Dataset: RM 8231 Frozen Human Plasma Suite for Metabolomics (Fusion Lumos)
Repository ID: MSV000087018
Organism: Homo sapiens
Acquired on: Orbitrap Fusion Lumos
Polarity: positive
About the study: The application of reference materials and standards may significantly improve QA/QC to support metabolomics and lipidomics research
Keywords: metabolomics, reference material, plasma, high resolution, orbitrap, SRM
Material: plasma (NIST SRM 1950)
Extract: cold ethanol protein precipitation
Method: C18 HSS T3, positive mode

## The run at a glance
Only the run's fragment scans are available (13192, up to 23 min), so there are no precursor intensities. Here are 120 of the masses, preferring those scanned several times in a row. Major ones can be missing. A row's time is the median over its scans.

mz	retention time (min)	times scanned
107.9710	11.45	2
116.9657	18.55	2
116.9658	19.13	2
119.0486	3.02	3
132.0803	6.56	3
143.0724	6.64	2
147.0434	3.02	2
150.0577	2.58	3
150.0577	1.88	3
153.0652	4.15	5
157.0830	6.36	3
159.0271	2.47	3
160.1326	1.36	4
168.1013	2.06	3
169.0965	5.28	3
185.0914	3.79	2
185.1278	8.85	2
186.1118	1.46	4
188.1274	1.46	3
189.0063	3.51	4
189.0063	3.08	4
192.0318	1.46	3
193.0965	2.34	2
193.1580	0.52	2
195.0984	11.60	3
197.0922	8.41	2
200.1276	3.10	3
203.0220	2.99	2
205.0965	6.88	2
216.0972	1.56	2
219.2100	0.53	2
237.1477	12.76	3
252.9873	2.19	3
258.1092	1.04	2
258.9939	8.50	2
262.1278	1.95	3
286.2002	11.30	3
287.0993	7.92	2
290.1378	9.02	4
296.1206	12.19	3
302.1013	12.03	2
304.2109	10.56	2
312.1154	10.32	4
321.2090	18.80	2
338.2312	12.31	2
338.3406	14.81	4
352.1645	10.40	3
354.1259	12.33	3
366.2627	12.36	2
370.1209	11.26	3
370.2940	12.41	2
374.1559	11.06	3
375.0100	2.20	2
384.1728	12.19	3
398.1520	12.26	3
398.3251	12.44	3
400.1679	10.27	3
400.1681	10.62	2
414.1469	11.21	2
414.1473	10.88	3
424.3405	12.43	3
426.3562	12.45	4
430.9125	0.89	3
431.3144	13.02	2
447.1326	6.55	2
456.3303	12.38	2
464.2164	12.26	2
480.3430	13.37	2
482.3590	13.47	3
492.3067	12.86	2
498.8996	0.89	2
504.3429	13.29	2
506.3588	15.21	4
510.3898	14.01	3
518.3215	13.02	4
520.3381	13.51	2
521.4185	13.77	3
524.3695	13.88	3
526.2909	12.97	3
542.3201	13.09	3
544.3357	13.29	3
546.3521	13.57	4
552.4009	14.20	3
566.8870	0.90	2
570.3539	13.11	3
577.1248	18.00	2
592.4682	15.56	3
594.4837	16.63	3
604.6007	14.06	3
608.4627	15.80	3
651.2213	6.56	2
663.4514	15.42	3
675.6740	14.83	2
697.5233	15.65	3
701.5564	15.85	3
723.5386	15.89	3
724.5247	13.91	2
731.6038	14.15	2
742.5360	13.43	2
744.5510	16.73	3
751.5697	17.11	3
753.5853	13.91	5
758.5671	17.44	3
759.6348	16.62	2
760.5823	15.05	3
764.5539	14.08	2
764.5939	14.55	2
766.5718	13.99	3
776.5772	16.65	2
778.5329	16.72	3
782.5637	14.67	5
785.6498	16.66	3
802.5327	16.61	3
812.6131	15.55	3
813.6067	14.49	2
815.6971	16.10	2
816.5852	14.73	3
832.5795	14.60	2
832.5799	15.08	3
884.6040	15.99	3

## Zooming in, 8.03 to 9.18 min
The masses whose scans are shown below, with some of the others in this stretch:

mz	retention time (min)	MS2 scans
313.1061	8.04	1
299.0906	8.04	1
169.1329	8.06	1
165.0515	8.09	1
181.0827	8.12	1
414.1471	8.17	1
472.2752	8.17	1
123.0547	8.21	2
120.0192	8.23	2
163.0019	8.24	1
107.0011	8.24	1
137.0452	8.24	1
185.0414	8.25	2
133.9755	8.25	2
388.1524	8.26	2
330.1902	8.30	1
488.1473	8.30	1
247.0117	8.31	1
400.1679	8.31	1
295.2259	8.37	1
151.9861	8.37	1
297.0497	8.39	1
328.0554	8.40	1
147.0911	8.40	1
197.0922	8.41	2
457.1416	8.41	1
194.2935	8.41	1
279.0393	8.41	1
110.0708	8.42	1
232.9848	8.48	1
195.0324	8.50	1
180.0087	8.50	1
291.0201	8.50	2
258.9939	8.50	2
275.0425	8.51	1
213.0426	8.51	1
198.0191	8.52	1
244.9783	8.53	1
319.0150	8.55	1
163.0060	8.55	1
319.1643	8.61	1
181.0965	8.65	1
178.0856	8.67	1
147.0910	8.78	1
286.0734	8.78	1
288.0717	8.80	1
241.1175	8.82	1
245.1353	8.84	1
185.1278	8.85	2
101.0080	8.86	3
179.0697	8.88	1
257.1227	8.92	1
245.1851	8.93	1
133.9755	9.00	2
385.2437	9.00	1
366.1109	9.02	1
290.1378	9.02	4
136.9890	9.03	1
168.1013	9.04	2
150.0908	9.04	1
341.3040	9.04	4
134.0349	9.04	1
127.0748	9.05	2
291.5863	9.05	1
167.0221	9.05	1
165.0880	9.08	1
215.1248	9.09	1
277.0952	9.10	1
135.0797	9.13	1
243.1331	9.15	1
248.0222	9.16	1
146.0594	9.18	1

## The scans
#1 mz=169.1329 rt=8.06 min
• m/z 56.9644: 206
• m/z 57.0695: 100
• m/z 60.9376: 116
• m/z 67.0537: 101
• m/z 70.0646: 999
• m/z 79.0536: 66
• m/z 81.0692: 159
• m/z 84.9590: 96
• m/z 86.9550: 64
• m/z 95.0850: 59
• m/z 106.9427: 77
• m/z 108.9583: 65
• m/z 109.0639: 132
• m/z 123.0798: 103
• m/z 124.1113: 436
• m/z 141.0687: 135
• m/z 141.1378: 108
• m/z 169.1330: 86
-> Ion formula probably C9H17N2O+. (p = 0.78).
Assigned peaks:
- 57.0695: C4H9+
- 67.0537: C5H7+
- 70.0646: C4H8N+ (loss of C5H9NO)
- 79.0536: C6H7+ (loss of C3H10N2O)
- 81.0692: C6H9+ (loss of C3H8N2O)
- 95.0850: C7H11+ (loss of C2H6N2O)
- 109.0639: C7H9O+ (loss of C2H8N2)
- 123.0798: C8H11O+ (loss of CH6N2)
- 124.1113: C8H14N+ (loss of CH3NO)
- 141.1378: C8H17N2+ (loss of CO)
- 169.1330: C9H17N2O+ precursor

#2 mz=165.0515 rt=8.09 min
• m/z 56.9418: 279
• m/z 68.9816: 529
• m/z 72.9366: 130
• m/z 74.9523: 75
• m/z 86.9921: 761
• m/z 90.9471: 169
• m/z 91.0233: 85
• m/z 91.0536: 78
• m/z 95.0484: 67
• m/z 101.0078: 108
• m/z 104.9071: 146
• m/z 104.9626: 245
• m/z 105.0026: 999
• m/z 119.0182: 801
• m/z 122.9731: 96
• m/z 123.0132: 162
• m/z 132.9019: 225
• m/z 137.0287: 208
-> Fragments with one fitting formula: 95.0484 C6H7O+.

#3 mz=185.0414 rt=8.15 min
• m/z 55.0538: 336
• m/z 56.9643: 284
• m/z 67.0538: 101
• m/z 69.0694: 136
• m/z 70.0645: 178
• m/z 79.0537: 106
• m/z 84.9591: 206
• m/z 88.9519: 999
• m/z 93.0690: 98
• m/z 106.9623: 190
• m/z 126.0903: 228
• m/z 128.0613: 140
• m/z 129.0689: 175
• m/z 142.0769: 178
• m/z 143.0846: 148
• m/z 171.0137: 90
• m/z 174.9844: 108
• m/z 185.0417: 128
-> Fragments with one fitting formula: 55.0538 C4H7+.

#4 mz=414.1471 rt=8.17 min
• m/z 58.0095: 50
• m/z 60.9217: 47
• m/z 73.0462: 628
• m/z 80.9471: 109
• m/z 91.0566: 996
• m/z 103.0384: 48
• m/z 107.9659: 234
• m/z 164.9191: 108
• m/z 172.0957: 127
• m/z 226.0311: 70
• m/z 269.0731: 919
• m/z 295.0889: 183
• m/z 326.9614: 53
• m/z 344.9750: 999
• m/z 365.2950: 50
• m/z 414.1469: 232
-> Ion formula probably C21H24N3O4S+. (p = 0.65).
Assigned peaks:
- 91.0566: C4H11S+
- 103.0384: C4H7O3+
- 172.0957: C8H14NO3+
- 226.0311: C13H8NOS+
- 269.0731: C15H13N2OS+
- 295.0889: C17H15N2OS+
- 414.1469: C21H24N3O4S+ precursor

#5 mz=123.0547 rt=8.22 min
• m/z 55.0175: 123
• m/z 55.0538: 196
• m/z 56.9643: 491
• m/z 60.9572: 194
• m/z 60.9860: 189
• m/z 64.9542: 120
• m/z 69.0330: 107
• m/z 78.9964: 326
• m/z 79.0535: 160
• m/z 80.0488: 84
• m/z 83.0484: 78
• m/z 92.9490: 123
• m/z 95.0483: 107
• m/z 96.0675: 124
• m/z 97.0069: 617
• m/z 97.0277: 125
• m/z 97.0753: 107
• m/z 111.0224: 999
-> Ion formula C6H7N2O+; adduct and structure open. This scan alone may not settle the call. Some main peaks are unassigned, so the spectrum may be mixed.

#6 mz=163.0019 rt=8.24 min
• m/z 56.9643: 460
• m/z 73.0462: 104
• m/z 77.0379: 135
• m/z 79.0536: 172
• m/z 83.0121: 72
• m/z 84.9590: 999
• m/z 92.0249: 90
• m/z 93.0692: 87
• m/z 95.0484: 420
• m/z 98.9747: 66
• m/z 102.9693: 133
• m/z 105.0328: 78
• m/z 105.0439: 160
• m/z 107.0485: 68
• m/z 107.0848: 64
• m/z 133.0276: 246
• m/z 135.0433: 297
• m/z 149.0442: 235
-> Likely calcium adduct ion: CaC2H7N2O4+. (p = 0.62)

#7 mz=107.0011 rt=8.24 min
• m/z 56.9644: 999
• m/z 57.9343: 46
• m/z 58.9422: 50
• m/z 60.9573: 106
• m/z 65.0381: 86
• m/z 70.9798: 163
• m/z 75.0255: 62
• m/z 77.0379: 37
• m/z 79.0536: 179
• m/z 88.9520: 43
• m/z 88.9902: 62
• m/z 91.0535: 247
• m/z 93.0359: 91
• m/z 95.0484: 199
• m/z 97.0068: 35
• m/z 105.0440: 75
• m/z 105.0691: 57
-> Neutral losses: 2 H2O to 70.9798.

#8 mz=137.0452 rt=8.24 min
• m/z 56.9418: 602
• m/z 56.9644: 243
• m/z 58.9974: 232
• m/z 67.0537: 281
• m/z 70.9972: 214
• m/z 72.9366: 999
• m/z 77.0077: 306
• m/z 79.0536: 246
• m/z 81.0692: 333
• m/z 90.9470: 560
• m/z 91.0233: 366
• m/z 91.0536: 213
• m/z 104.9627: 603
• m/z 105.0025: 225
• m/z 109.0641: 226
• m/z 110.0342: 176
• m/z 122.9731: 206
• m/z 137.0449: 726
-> Ion formula C5H5N4O+; adduct and structure open. Some main peaks are unassigned, so the spectrum may be mixed.

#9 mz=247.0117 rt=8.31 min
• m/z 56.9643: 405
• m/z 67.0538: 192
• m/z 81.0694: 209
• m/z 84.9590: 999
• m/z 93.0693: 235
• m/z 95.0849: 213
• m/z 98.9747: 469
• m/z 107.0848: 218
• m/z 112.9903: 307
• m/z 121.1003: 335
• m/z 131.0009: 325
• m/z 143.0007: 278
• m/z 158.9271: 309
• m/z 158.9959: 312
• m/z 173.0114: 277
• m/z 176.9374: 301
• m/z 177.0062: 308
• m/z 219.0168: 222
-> Likely calcium adduct ion: CaC7H11O7+. (p = 0.58)

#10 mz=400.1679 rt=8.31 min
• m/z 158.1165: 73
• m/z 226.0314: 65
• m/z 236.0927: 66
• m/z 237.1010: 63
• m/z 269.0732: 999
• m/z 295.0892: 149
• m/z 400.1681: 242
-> Tentatively 7-Hydroxy Quetiapine, OCCOCCN1CCN(C2=Nc3ccc(O)cc3Sc3ccccc32)CC1 (C21H25N3O3S, [M+H]+). (p = 0.68). Likely class: Benzothiazepines.
Structure candidates for C21H25N3O3S [M+H]+, most likely first:
- 7-Hydroxy Quetiapine, OCCOCCN1CCN(C2=Nc3ccc(O)cc3Sc3ccccc32)CC1 0.68
- Quetiapine Sulfoxide, [O-][S+]1c2ccccc2N=C(N2CCN(CCOCCO)CC2)c2ccccc21 0.06
- OCCOCCN1CCN(C2=Nc3cc(O)ccc3Sc3ccccc32)CC1 0.04
- none of these 0.22
Assigned peaks:
- 158.1165: C8H16NO2+
- 226.0314: C13H8NOS+
- 237.1010: C15H13N2O+
- 269.0732: C15H13N2OS+
- 400.1681: C21H26N3O3S+ precursor

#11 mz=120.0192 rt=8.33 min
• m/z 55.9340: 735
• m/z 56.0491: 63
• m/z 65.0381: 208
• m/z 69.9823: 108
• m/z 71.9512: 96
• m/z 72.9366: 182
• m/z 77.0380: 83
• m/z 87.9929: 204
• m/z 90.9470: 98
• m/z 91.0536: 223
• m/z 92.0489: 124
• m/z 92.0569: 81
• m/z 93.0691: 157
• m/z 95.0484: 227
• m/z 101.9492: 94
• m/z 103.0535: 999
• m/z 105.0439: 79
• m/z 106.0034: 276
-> Neutral losses: CH4O to 87.9929. Fragments with one fitting formula: 65.0381 C5H5+, 56.0491 C3H6N+.

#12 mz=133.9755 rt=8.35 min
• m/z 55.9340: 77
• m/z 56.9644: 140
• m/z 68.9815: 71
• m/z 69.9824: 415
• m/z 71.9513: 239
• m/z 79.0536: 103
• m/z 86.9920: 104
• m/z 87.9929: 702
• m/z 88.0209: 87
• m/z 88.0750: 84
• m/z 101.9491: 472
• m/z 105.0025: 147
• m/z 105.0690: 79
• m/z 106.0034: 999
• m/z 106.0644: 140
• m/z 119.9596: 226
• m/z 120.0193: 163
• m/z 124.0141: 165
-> Neutral losses: CH4O to 101.9491.

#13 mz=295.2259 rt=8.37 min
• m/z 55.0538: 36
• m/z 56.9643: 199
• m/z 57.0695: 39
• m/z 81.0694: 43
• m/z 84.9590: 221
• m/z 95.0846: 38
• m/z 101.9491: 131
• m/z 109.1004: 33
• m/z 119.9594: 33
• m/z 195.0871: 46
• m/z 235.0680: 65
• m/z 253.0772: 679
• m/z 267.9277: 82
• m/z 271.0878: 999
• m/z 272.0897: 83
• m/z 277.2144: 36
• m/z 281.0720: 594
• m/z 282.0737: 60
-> Ion formula C18H31O3+; adduct and structure open. Another ion of the same compound would help confirm this. Some main peaks are unassigned, so the spectrum may be mixed.

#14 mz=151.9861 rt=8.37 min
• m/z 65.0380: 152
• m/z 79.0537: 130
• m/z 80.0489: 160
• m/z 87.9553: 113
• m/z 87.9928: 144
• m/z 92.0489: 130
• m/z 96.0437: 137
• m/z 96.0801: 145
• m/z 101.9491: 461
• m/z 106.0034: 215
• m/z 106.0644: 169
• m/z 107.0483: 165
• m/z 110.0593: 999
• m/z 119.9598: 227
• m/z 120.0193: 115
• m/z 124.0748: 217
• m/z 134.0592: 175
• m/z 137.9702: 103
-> Neutral losses: CH4O to 119.9598.

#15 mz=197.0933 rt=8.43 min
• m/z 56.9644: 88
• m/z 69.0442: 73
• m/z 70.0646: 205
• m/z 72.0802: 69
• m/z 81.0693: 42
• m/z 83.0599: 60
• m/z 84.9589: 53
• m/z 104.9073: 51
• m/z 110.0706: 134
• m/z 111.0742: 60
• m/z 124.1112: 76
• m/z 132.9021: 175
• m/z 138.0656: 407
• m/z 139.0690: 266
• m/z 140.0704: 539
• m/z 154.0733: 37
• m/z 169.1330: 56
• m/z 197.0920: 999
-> Fragments with one fitting formula: 83.0599 C4H7N2+, 81.0693 C6H9+, 72.0802 C4H10N+, 70.0646 C4H8N+, 69.0442 C3H5N2+.

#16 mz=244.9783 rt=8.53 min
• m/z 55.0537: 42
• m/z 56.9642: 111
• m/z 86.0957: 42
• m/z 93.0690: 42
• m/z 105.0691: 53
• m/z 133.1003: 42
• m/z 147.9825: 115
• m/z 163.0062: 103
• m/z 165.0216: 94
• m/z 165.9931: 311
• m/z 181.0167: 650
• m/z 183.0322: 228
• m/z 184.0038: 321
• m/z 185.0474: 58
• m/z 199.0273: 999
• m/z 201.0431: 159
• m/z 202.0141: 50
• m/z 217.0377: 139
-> Reads as metal adduct ion. (p = 0.66)

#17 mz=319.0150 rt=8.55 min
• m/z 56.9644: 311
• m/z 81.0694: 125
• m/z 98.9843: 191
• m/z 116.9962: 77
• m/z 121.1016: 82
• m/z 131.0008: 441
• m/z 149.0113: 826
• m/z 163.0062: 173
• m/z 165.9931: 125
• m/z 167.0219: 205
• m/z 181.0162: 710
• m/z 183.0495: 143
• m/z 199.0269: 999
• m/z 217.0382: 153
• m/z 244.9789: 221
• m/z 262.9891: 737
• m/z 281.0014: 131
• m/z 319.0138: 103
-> Reads as metal adduct ion. (p = 0.57)

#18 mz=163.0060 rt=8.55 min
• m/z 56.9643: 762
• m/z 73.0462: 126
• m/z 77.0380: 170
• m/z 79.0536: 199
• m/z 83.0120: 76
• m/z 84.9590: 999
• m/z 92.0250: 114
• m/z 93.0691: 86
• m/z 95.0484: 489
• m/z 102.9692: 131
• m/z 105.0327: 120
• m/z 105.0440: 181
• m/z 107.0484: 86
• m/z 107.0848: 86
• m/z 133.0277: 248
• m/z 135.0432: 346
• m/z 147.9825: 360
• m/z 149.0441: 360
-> Neutral losses: C6H6 to 84.9590. Fragments with one fitting formula: 83.0120 C4H3O2+.

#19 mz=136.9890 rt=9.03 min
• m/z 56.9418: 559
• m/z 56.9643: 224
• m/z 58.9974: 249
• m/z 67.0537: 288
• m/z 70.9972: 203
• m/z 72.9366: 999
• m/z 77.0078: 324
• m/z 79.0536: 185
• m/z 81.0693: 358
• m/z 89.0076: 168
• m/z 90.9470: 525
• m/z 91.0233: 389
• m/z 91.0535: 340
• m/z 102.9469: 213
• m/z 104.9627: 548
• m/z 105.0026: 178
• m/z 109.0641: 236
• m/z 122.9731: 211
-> Likely iron adduct ion: FeC2H9O3+. (p = 0.97)

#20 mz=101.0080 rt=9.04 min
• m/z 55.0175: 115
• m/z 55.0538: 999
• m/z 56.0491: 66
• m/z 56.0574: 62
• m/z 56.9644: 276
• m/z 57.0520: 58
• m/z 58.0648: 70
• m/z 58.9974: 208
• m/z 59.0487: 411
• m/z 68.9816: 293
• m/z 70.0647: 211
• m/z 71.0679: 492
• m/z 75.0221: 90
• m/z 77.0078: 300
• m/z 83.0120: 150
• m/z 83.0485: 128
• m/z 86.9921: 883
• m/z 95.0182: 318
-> Likely magnesium adduct ion: MgC2H5O3+. This scan alone may not settle the call. (p = 0.95)

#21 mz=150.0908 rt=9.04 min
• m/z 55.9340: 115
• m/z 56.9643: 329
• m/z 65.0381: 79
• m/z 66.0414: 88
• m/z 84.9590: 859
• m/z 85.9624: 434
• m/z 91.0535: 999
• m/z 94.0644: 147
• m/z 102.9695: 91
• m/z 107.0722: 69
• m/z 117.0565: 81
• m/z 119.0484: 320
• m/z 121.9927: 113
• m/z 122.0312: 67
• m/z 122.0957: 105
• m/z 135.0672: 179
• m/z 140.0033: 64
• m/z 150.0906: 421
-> Ion formula probably C9H12NO+.

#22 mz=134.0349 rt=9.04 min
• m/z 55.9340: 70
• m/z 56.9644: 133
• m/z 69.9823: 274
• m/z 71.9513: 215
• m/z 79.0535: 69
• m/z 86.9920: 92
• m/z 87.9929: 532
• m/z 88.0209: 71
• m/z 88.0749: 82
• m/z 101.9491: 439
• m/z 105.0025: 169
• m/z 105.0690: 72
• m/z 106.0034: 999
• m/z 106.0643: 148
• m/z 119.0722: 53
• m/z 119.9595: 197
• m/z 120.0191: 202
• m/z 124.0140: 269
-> Neutral losses: C2H4 to 106.0034, C2H6O to 87.9929. Fragments with one fitting formula: 79.0535 C6H7+.

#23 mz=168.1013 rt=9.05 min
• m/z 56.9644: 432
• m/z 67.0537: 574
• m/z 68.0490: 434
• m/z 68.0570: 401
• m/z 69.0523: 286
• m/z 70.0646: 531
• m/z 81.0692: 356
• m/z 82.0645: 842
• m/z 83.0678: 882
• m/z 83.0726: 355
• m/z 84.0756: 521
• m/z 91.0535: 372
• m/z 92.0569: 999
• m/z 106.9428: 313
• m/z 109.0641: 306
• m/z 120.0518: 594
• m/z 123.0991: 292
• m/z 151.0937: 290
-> Ion formula probably C9H14NO2+. Possibly formed in the source. Some main peaks are unassigned, so the spectrum may be mixed.

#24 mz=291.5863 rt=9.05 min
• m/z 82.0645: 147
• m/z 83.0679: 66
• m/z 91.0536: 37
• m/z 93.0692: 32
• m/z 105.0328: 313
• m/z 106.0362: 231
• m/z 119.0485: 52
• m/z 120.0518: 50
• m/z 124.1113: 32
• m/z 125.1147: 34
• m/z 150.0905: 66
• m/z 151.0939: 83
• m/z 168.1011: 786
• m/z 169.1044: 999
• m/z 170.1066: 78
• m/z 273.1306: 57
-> Fragments with one fitting formula: 82.0645 C5H8N+.

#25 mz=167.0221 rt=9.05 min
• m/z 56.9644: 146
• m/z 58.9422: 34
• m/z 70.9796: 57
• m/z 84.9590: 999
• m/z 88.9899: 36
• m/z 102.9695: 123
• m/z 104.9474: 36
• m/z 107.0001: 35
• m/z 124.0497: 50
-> Reads as inorganic or metal-containing ion. (p = 0.80)

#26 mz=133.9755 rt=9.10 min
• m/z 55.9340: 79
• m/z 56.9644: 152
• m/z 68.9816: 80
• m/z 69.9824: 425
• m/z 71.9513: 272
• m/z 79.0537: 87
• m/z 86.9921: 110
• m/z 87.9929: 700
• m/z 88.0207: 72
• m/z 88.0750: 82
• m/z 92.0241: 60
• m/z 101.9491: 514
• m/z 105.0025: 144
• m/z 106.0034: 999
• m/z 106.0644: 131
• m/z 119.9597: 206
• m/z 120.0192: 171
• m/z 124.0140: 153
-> Neutral losses: CH4O to 101.9491.

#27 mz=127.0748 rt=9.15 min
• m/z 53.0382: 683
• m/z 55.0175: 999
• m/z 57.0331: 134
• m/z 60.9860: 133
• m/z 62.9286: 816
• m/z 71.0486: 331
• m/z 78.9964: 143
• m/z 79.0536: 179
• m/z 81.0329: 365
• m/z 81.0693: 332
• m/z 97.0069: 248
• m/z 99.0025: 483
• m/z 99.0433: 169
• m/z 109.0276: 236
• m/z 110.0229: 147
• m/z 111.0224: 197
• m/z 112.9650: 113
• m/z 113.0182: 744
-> Ion C7H11O2+, likely [M+H]+ of C7H10O2; structure open.

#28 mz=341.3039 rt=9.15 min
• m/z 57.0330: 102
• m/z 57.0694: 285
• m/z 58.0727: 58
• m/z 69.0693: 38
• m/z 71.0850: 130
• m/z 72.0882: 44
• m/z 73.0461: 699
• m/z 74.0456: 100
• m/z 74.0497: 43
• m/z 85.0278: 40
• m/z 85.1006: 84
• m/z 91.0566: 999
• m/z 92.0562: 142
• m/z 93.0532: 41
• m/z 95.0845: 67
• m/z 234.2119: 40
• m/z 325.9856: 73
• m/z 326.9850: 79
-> Ion formula C21H41O3+; adduct and structure open. This scan alone may not settle the call. Some main peaks are unassigned, so the spectrum may be mixed.

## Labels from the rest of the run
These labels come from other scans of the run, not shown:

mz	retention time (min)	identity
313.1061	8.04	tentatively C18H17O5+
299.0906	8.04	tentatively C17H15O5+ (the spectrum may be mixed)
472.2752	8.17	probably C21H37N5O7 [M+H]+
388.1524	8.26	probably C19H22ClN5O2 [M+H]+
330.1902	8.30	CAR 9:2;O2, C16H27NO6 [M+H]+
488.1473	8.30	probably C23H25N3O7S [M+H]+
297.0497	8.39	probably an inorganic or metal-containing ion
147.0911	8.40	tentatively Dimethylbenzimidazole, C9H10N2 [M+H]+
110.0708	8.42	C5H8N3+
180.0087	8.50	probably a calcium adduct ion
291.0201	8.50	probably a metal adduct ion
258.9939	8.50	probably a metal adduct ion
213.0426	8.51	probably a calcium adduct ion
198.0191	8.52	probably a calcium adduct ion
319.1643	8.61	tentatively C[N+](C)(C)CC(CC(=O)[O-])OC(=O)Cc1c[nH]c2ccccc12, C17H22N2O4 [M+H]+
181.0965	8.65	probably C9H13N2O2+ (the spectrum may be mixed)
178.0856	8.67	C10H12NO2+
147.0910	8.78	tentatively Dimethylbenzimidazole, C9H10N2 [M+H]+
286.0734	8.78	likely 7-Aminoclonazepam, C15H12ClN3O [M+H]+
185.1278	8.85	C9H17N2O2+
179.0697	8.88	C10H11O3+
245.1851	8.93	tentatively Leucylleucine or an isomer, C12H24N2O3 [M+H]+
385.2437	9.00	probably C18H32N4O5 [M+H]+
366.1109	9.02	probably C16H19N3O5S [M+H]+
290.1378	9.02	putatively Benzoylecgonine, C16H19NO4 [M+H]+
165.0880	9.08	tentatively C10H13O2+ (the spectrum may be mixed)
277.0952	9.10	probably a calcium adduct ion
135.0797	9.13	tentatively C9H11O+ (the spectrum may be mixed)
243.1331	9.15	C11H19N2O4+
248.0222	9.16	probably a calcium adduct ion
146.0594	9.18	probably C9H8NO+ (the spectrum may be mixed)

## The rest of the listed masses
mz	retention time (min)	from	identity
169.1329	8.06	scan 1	tentatively C9H17N2O+
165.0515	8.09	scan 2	not assigned
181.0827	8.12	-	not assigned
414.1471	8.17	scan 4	tentatively C21H24N3O4S+
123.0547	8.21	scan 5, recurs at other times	probably C6H7N2O+ (the spectrum may be mixed) (perhaps background, or a peak's tail)
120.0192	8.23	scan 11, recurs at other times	not assigned (perhaps background, or a peak's tail)
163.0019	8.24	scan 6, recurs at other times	probably a calcium adduct ion (perhaps background, or a peak's tail)
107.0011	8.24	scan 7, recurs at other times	not assigned (perhaps background, or a peak's tail)
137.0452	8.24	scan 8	probably C5H5N4O+ (the spectrum may be mixed)
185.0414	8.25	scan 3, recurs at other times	not assigned (perhaps background, or a peak's tail)
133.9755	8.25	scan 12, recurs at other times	not assigned (perhaps background, or a peak's tail)
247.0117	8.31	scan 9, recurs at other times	probably a calcium adduct ion (perhaps background, or a peak's tail)
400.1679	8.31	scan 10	tentatively 7-Hydroxy Quetiapine, C21H25N3O3S [M+H]+
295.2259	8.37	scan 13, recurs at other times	probably C18H31O3+ (the spectrum may be mixed) (perhaps background, or a peak's tail)
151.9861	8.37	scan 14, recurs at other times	not assigned (perhaps background, or a peak's tail)
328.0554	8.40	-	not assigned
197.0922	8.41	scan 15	not assigned
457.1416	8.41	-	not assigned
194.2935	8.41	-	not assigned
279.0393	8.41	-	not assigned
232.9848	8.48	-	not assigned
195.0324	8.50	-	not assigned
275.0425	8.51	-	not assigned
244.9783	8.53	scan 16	probably a metal adduct ion
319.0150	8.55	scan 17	probably a metal adduct ion
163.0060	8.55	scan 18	not assigned
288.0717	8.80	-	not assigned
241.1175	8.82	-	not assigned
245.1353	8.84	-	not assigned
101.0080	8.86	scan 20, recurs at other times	probably a magnesium adduct ion (perhaps background, or a peak's tail)
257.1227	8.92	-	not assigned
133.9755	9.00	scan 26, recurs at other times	not assigned (perhaps background, or a peak's tail)
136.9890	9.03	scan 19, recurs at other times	probably an iron adduct ion (perhaps background, or a peak's tail)
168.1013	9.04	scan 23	tentatively C9H14NO2+ (the spectrum may be mixed)
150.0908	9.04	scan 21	tentatively C9H12NO+
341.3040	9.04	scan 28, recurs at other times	probably C21H41O3+ (the spectrum may be mixed) (perhaps background, or a peak's tail)
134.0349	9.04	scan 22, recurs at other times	not assigned (perhaps background, or a peak's tail)
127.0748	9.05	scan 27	probably C7H10O2 [M+H]+
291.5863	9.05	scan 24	not assigned
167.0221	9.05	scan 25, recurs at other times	probably an inorganic or metal-containing ion (perhaps background, or a peak's tail)
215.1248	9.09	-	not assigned